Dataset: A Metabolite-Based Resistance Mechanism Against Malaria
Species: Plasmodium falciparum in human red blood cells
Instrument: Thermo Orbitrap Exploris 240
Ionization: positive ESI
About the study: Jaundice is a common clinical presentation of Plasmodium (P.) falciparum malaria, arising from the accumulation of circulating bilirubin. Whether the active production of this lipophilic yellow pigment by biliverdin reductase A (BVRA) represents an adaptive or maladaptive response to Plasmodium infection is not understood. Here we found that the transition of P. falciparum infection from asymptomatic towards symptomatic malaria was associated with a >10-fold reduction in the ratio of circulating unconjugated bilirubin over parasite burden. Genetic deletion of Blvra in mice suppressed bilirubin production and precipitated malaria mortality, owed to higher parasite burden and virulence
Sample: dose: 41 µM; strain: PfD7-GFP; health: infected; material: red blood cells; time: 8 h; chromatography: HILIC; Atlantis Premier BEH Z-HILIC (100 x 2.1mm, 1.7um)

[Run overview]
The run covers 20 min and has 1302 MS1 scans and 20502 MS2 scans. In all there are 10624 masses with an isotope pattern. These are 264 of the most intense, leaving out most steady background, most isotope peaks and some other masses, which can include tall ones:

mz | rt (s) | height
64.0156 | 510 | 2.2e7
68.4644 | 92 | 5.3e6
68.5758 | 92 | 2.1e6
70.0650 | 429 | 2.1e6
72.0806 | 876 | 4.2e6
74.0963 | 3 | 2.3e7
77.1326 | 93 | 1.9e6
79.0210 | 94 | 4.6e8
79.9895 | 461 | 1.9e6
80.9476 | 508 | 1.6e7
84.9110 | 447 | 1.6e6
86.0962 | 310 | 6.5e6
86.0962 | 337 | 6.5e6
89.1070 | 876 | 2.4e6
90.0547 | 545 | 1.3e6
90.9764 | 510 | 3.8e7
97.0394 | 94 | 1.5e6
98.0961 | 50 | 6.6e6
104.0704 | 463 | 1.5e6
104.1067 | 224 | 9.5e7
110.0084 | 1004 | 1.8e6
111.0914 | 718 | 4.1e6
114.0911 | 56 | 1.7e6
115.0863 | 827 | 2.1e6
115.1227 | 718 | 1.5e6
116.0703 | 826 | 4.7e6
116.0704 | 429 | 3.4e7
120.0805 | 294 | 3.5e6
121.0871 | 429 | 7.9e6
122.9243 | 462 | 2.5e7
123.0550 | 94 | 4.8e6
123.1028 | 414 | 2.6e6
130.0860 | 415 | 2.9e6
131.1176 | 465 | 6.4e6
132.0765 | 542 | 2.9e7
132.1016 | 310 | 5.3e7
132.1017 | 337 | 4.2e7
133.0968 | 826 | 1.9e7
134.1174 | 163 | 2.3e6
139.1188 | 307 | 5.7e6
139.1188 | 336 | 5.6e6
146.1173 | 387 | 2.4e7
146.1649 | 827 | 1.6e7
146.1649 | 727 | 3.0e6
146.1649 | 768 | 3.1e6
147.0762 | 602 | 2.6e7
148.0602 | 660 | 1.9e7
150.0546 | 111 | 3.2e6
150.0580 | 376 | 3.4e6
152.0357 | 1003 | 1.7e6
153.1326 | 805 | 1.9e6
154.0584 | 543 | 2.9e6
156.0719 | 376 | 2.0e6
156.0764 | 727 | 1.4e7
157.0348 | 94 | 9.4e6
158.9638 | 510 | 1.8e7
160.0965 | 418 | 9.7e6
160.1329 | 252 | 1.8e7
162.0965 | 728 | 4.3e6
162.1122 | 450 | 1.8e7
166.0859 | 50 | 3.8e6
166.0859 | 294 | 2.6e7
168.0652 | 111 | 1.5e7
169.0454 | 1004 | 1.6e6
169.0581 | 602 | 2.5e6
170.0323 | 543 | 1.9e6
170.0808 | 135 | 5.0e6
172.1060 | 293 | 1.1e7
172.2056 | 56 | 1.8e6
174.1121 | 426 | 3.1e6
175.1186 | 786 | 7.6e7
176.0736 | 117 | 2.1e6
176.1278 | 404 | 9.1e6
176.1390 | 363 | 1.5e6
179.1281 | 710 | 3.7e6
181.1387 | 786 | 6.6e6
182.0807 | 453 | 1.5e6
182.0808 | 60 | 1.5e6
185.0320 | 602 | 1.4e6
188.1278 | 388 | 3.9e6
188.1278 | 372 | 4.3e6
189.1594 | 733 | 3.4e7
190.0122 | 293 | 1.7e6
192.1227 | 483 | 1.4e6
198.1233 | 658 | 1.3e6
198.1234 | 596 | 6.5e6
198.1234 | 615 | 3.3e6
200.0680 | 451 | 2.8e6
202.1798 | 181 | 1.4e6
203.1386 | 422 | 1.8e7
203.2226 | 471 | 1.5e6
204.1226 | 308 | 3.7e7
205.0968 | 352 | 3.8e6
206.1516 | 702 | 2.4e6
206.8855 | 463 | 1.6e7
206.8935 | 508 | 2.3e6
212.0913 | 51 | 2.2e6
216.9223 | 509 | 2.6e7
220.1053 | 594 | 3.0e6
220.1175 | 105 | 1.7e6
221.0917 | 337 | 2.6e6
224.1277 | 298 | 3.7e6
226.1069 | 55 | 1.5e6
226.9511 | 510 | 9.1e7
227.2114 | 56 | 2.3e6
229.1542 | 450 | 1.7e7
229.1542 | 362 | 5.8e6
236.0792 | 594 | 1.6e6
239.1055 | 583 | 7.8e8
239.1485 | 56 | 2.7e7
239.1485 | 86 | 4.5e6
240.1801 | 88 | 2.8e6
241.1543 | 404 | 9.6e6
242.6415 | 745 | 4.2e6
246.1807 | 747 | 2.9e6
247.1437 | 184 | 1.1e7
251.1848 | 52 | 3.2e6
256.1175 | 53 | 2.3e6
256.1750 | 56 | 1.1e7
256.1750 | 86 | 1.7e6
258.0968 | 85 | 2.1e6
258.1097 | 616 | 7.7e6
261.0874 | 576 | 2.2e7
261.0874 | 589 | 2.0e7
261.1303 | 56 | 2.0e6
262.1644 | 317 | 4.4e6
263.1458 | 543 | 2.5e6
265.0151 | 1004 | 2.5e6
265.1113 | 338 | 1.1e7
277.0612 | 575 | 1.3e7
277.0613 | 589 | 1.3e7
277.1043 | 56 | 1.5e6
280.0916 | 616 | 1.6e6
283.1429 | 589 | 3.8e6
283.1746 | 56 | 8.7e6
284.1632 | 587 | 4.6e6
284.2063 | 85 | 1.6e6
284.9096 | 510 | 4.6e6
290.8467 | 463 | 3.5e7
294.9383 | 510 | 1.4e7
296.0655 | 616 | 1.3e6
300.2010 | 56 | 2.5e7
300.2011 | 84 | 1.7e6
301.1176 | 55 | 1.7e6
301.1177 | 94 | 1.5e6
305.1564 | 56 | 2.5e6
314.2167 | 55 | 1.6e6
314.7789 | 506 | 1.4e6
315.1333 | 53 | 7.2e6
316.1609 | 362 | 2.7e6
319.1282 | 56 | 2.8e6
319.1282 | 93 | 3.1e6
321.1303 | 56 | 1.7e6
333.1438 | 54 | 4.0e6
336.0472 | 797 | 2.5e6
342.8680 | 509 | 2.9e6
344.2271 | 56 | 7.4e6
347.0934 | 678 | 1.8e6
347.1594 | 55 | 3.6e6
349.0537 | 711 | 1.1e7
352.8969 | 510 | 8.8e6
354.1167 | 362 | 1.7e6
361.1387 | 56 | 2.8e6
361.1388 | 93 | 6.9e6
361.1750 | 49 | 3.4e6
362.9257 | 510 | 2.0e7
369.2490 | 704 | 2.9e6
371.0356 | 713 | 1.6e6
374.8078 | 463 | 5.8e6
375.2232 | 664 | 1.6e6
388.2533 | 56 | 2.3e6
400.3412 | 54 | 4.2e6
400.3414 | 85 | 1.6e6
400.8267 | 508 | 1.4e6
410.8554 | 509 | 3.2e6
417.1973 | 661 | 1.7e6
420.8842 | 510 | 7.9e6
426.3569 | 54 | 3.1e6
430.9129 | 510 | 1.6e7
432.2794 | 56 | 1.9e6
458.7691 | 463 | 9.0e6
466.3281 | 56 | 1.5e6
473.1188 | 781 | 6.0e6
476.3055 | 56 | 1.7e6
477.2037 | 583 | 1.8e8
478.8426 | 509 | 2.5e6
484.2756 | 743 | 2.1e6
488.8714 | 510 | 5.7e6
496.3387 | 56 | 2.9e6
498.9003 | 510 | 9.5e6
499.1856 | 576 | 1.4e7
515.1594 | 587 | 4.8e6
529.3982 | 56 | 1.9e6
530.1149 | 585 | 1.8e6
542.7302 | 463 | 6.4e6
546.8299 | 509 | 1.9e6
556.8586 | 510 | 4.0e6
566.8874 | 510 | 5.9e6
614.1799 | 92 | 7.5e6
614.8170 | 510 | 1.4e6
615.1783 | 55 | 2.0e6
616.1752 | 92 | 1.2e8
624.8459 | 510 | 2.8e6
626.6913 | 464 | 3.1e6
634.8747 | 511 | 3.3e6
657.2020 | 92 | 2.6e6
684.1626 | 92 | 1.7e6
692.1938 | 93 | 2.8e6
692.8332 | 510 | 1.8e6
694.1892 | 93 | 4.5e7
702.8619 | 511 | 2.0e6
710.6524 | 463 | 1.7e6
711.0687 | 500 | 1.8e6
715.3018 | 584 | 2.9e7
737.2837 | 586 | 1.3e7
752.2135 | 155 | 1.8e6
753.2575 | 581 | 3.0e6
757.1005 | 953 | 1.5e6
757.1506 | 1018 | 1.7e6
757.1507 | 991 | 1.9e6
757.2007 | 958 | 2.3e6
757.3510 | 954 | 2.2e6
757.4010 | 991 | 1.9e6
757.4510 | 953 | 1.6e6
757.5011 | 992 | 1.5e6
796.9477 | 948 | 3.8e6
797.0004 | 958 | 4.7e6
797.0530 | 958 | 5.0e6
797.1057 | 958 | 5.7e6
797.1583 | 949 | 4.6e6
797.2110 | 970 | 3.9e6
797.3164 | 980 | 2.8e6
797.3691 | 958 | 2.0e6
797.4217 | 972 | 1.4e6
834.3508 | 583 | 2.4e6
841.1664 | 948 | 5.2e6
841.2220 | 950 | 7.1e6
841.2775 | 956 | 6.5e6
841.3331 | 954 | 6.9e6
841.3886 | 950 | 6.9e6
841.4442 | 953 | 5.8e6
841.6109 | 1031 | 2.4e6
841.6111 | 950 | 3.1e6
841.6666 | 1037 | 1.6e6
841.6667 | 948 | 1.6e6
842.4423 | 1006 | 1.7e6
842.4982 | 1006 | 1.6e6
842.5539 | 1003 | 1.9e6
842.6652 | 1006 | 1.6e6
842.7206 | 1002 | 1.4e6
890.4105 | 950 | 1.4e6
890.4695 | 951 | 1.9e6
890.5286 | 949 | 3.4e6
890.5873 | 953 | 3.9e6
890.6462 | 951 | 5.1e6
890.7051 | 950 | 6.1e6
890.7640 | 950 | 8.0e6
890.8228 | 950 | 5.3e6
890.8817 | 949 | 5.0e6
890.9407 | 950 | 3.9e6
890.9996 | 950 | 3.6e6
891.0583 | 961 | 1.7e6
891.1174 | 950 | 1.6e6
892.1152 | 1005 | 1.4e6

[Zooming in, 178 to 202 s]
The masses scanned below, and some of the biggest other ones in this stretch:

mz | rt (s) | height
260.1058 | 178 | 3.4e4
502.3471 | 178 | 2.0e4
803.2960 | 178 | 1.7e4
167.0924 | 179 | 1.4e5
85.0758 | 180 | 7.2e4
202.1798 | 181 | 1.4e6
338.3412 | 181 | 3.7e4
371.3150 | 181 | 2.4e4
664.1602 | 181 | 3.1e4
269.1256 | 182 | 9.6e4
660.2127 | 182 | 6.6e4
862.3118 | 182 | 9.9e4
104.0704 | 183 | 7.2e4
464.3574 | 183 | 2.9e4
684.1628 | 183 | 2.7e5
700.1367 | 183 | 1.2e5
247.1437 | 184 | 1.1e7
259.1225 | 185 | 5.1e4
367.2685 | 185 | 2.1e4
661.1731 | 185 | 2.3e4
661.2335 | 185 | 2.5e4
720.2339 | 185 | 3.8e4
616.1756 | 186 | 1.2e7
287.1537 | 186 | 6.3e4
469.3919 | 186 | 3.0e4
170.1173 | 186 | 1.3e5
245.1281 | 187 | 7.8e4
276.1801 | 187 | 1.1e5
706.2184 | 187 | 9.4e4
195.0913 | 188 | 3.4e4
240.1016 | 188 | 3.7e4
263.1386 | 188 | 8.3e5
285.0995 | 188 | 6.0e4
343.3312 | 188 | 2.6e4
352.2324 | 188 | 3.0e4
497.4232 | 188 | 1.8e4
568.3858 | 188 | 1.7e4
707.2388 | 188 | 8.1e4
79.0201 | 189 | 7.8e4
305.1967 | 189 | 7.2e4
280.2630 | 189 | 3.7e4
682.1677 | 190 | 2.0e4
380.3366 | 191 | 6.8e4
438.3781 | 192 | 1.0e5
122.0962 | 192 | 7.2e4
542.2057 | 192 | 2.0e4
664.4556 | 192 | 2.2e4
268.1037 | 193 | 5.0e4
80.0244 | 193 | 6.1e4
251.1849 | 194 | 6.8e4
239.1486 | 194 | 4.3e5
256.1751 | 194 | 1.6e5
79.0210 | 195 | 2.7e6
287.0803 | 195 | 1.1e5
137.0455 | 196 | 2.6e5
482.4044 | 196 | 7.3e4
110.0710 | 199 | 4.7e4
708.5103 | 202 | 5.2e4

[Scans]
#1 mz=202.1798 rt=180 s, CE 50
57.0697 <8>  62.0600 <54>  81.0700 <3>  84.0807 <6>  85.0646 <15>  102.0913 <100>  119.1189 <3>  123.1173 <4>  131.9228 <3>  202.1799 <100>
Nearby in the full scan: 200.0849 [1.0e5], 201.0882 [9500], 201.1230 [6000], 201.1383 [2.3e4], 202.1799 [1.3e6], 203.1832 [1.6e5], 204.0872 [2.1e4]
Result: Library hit: 4-Hydroxy-1-(2-hydroxyethyl)-2,2,6,6-tetramethylpiperidine; C11H23NO2; [M+H]+; CC1(C)CC(O)CC(C)(C)N1CCO.
Assigned peaks: m/z 57.0697 C4H9+ | m/z 62.0600 C2H8NO+ | m/z 81.0700 C6H9+ | m/z 84.0807 C5H10N+ tetrahydropyridinium (piperidine type) | m/z 85.0646 C5H9O+ | m/z 102.0913 C5H12NO+ | m/z 123.1173 C9H15+ | m/z 202.1799 C11H24NO2+ (precursor)

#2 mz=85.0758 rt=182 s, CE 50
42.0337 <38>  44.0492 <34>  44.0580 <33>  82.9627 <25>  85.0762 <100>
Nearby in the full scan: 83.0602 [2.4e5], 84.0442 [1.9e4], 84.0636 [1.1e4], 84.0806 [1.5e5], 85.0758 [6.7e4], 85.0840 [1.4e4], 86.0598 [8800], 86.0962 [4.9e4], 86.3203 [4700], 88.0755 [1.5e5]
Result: The ion is C4H9N2+. Confidence 0.94.
Assigned peaks: m/z 42.0337 C2H4N+ (loss of C2H5N) | m/z 44.0492 C2H6N+ (loss of C2H3N) | m/z 85.0762 C4H9N2+ (precursor)

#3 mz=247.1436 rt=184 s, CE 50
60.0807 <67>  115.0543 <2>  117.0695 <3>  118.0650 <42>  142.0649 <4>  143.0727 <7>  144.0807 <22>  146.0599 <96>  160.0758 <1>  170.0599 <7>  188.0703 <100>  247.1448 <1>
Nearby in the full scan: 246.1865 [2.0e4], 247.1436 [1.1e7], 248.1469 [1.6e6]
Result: Neutral formula C14H18N2O2 ([M+H]+); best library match Hypaphorine, SMILES [nH]1cc(CC(C(=O)[O-])[N+](C)(C)C)c2ccccc12.
Assigned peaks: m/z 60.0807 C3H10N+ protonated trimethylamine | m/z 115.0543 C9H7+ | m/z 117.0695 C9H9+ | m/z 118.0650 C8H8N+ from *c1c[nH]c2ccccc12 | m/z 142.0649 C10H8N+ | m/z 144.0807 C10H10N+ | m/z 146.0599 C9H8NO+ | m/z 160.0758 C10H10NO+ (loss of C4H9NO) | m/z 170.0599 C11H8NO+ | m/z 188.0703 C11H10NO2+ (loss of C3H9N) | m/z 247.1448 C14H19N2O2+ (precursor)

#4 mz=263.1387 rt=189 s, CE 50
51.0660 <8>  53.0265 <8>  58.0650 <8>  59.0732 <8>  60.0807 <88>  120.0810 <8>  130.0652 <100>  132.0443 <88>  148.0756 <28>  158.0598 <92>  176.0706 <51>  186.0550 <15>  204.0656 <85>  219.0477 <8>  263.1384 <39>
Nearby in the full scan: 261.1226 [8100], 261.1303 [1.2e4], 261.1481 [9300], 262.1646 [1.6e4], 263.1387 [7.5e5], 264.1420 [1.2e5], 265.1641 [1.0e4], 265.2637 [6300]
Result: The ion is C14H19N2O3+. Confidence 1.00.
Assigned peaks: m/z 58.0650 C3H8N+ | m/z 60.0807 C3H10N+ | m/z 120.0810 C8H10N+ | m/z 130.0652 C9H8N+ | m/z 132.0443 C8H6NO+ | m/z 148.0756 C9H10NO+ | m/z 158.0598 C10H8NO+ | m/z 176.0706 C10H10NO2+ (loss of C4H9NO) | m/z 186.0550 C11H8NO2+ | m/z 204.0656 C11H10NO3+ (loss of C3H9N) | m/z 263.1384 C14H19N2O3+ (precursor)

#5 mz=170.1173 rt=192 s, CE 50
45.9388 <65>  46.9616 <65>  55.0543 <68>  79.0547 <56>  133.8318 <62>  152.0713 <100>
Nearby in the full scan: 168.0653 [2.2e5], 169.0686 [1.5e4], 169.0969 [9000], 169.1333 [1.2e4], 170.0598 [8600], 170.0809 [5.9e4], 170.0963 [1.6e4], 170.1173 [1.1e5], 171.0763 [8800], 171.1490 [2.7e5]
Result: The ion is C9H16NO2+. This scan alone may not settle the call. Some main peaks are unassigned, so the spectrum may be mixed.

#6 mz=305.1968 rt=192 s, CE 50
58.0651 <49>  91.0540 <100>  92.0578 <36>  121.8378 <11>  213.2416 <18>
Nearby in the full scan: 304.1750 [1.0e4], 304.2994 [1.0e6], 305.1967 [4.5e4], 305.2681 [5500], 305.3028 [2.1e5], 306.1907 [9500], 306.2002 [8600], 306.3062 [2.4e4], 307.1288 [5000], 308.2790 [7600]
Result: Tentative composition C16H25N4O2+. Confidence 0.54. The spectrum may be mixed.
Assigned peaks: m/z 58.0651 C3H8N+ | m/z 91.0540 C7H7+

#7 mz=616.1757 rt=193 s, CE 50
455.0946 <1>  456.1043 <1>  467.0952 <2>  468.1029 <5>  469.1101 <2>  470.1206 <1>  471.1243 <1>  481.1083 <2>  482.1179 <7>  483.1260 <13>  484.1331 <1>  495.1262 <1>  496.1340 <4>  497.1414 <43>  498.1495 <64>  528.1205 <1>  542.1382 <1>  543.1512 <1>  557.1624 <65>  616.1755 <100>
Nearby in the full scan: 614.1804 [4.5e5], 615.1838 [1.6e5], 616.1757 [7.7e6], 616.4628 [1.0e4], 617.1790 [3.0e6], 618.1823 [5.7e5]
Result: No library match. Tentative formulas, best first: C28H30N3O13+, score 0.40.

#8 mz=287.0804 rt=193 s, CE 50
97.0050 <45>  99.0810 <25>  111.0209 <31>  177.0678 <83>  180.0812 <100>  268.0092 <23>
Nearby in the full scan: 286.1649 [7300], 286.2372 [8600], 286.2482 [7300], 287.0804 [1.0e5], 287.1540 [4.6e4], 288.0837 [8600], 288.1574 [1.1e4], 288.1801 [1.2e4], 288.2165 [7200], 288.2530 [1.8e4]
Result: Tentative composition C9H21O6P2+. Confidence 0.70.
Candidates for C9H20O6P2 [M+H]+, with the chance of each: 37% CCC1(COP(C)(=O)OC)COP(C)(=O)OC1 | 63% other
Assigned peaks: m/z 97.0050 CH6O3P+ | m/z 99.0810 C6H11O+ | m/z 111.0209 C2H8O3P+ | m/z 177.0678 C7H14O3P+

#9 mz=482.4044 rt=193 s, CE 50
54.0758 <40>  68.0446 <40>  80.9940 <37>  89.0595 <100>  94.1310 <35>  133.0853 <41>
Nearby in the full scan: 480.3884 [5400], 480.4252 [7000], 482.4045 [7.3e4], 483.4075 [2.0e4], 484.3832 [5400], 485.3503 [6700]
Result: The ion is C25H56NO7+. This scan alone may not settle the call. Some main peaks are unassigned, so the spectrum may be mixed.

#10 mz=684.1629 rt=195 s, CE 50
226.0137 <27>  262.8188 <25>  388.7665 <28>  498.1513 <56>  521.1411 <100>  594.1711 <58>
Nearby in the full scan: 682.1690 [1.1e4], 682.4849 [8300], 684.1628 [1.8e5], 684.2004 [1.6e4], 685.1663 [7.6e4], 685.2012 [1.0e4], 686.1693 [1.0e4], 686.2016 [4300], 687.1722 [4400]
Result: Reads as siloxane background ion. This scan alone may not settle the call. Confidence 0.93.

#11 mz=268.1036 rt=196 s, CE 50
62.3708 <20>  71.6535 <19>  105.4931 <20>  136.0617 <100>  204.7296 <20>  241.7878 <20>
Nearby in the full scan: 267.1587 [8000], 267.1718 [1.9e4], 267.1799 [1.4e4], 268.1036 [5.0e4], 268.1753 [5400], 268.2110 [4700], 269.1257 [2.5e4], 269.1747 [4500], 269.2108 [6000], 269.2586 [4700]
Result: The ion is C10H14N5O4+. This scan alone may not settle the call. Confidence 0.91.
Candidates for C10H13N5O4 [M+H]+, with the chance of each: 12% 2-(hydroxymethyl)-5-(2-imino-1H-purin-9-yl)oxolane-3,4-diol, N=c1nc2c(c[nH]1)ncn2C1OC(CO)C(O)C1O | 5% Adenosine, Nc1ncnc2c1ncn2C1OC(CO)C(O)C1O | 3% 2-(6-aminopurin-9-yl)oxane-3,4,5-triol, Nc1ncnc2c1ncn2C1OCC(O)C(O)C1O | 80% other
Assigned peaks: m/z 136.0617 C5H6N5+

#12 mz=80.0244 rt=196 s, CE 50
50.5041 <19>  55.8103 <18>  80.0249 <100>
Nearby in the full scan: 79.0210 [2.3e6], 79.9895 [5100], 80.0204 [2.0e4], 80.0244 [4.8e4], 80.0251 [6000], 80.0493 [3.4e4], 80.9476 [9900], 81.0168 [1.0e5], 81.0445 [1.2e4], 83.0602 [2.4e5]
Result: Tentative composition C2H7OS+. What was isolated is the M+1 isotope of that ion. The spectrum may be mixed.

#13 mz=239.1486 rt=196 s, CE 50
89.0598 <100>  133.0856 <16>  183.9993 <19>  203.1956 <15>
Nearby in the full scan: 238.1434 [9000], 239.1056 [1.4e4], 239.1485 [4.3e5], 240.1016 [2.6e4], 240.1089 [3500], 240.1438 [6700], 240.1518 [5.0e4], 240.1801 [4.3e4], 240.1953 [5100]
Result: Tentatively pentaethylene glycol, OCCOCCOCCOCCOCCO (C10H22O6, [M+H]+). Confidence 0.59.
Candidates for C10H22O6 [M+H]+, with the chance of each: 59% pentaethylene glycol, OCCOCCOCCOCCOCCO | 41% other
Assigned peaks: m/z 89.0598 C4H9O2+ | m/z 133.0856 C6H13O3+

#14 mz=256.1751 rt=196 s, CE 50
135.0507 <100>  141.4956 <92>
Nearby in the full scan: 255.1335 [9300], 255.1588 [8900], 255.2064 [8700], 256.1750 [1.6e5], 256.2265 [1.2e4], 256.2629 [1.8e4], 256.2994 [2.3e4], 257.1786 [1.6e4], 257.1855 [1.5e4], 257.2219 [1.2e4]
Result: The ion is C10H26NO6+. Another ion of the same compound would help confirm this. Some main peaks are unassigned, so the spectrum may be mixed.

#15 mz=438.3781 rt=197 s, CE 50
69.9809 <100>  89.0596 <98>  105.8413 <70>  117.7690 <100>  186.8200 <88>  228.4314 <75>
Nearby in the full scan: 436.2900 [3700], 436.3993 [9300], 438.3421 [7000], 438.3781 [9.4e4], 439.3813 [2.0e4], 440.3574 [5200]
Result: Tentative composition C23H52NO6+. This scan alone may not settle the call. Some main peaks are unassigned, so the spectrum may be mixed.

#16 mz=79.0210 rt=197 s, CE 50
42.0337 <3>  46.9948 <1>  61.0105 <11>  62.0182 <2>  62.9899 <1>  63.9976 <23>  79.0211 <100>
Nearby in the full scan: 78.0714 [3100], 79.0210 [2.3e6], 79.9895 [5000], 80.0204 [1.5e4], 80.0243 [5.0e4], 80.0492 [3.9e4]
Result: [M+H]+ of C2H6OS, probably Dimethyl sulfoxide, C[S+](C)[O-]. Confidence 0.78.
Candidates for C2H6OS [M+H]+, with the chance of each: 78% Dimethyl sulfoxide, C[S+](C)[O-] | 22% other
Assigned peaks: m/z 61.0105 C2H5S+ (loss of H2O) | m/z 62.9899 CH3OS+ (loss of CH4) | m/z 79.0211 C2H7OS+ (precursor)

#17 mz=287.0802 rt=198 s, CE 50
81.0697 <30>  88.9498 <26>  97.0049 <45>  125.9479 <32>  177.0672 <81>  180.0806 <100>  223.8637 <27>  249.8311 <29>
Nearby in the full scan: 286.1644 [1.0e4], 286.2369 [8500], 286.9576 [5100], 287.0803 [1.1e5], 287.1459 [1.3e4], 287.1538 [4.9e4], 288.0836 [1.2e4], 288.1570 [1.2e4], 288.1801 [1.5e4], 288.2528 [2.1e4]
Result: Tentative composition C9H21O6P2+. This scan alone may not settle the call. Some main peaks are unassigned, so the spectrum may be mixed.

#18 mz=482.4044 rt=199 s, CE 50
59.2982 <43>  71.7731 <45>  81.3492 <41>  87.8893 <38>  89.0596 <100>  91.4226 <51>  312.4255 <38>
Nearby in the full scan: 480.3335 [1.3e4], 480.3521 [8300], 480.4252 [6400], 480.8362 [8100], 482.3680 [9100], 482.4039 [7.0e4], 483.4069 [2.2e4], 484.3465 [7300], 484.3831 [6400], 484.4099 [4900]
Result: The ion is C25H56NO7+. This scan alone may not settle the call. Some main peaks are unassigned, so the spectrum may be mixed.

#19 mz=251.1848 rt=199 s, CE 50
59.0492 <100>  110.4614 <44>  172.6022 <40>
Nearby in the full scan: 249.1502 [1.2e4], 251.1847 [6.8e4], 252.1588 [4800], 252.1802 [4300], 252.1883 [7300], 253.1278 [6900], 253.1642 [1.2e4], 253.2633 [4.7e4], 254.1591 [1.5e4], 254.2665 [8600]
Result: Tentatively Tetrapropylene glycol, CC(O)COC(C)COC(C)COC(C)CO (C12H26O5, [M+H]+). This scan alone may not settle the call. Confidence 0.66.
Candidates for C12H26O5 [M+H]+, with the chance of each: 66% Tetrapropylene glycol, CC(O)COC(C)COC(C)COC(C)CO | 6% CC(O)COC(C)COCC(C)OCC(C)O | 28% other
Assigned peaks: m/z 59.0492 C3H7O+

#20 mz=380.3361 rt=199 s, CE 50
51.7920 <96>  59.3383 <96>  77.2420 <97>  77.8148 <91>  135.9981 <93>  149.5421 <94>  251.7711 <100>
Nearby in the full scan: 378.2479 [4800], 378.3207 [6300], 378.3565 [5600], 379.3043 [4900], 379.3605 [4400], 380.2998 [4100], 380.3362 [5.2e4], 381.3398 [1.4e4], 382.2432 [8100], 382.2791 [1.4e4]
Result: Tentative composition C20H46NO5+. This scan alone may not settle the call. Some main peaks are unassigned, so the spectrum may be mixed.

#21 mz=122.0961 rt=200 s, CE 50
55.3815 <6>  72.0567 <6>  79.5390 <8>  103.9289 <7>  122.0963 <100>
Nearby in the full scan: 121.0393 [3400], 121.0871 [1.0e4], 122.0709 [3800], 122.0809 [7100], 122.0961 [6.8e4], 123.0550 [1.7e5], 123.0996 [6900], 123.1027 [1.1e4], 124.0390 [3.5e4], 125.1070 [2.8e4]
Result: The ion is C8H12N+. This scan alone may not settle the call.

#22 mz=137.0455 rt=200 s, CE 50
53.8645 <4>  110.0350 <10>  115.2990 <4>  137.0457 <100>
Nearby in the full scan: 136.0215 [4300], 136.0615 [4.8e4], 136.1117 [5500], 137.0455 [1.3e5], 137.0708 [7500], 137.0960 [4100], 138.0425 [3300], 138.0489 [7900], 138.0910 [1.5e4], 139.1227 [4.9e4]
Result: Ion C5H5N4O+, likely [M+H]+ of C5H4N4O; structure open. This scan alone may not settle the call. Confidence 0.80.
Candidates for C5H4N4O [M+H]+, with the chance of each: 44% Allopurinol, Oc1ncnc2n[nH]cc12 | 4% 1H-[1,2,4]triazolo[1,5-a]pyrimidin-7-one, O=c1ccnc2nc[nH]n12 | 4% Hypoxanthine, Oc1ncnc2nc[nH]c12 | 48% other
Assigned peaks: m/z 110.0350 C4H4N3O+ (loss of HCN) | m/z 137.0457 C5H5N4O+ (precursor)

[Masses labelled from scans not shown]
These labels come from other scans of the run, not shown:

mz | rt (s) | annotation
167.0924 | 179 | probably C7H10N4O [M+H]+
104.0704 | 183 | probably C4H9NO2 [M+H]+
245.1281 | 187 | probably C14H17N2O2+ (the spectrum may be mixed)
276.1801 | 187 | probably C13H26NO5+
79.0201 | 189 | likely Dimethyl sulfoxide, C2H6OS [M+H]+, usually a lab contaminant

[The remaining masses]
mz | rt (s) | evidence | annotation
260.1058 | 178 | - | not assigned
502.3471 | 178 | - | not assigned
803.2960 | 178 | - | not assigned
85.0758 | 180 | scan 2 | C4H9N2+
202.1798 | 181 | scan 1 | putatively 4-Hydroxy-1-(2-hydroxyethyl)-2,2,6,6-tetramethylpiperidine, C11H23NO2 [M+H]+, usually a lab contaminant
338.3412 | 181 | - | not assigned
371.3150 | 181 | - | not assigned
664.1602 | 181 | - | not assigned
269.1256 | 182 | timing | probably [M+Na]+ of the molecule that gives 247.1437 (putatively Hypaphorine)
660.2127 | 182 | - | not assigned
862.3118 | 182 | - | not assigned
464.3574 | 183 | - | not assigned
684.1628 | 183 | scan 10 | probably a siloxane background ion
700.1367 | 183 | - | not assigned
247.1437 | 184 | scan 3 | putatively Hypaphorine, C14H18N2O2 [M+H]+
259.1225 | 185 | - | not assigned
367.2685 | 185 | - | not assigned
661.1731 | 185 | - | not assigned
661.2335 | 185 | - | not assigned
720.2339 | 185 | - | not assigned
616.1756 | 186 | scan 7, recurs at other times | not assigned (perhaps background, or a peak's tail)
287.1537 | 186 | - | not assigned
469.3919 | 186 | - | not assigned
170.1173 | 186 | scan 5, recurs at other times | probably C9H16NO2+ (the spectrum may be mixed) (perhaps background, or a peak's tail)
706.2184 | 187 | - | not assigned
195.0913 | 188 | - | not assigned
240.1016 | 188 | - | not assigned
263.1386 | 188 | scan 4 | C14H19N2O3+
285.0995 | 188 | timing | probably [M+K]+ of the molecule that gives 247.1437 (putatively Hypaphorine)
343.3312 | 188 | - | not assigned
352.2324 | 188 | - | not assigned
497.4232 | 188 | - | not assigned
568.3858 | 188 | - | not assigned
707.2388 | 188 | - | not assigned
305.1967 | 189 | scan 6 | tentatively C16H25N4O2+ (the spectrum may be mixed)
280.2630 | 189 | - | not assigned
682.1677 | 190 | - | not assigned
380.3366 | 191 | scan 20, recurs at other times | tentatively C20H46NO5+ (the spectrum may be mixed) (perhaps background, or a peak's tail)
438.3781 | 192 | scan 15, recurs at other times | tentatively C23H52NO6+ (the spectrum may be mixed) (perhaps background, or a peak's tail)
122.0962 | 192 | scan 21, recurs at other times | probably C8H12N+ (perhaps background, or a peak's tail)
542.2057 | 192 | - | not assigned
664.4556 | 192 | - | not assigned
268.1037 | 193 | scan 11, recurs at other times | probably C10H14N5O4+ (perhaps background, or a peak's tail)
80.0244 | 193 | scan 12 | perhaps an isotope peak of C2H7OS+
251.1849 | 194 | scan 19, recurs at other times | tentatively Tetrapropylene glycol, C12H26O5 [M+H]+, usually a lab contaminant (perhaps background, or a peak's tail)
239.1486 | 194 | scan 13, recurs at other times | tentatively pentaethylene glycol, C10H22O6 [M+H]+, usually a lab contaminant (perhaps background, or a peak's tail)
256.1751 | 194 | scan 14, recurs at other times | probably C10H26NO6+ (the spectrum may be mixed) (perhaps background, or a peak's tail)
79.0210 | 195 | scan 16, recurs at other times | likely Dimethyl sulfoxide, C2H6OS [M+H]+, usually a lab contaminant (perhaps background, or a peak's tail)
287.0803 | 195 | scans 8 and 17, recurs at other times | tentatively C9H21O6P2+ (perhaps background, or a peak's tail)
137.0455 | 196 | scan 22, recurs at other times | probably C5H4N4O [M+H]+ (perhaps background, or a peak's tail)
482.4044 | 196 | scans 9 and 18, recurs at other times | probably C25H56NO7+ (the spectrum may be mixed) (perhaps background, or a peak's tail)
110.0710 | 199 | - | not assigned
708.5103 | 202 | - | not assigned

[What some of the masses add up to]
- At 184 s, 3 masses probably come from one molecule, putatively Hypaphorine (C14H18N2O2): 247.1437 [M+H]+, 269.1256 [M+Na]+ and 285.0995 [M+K]+.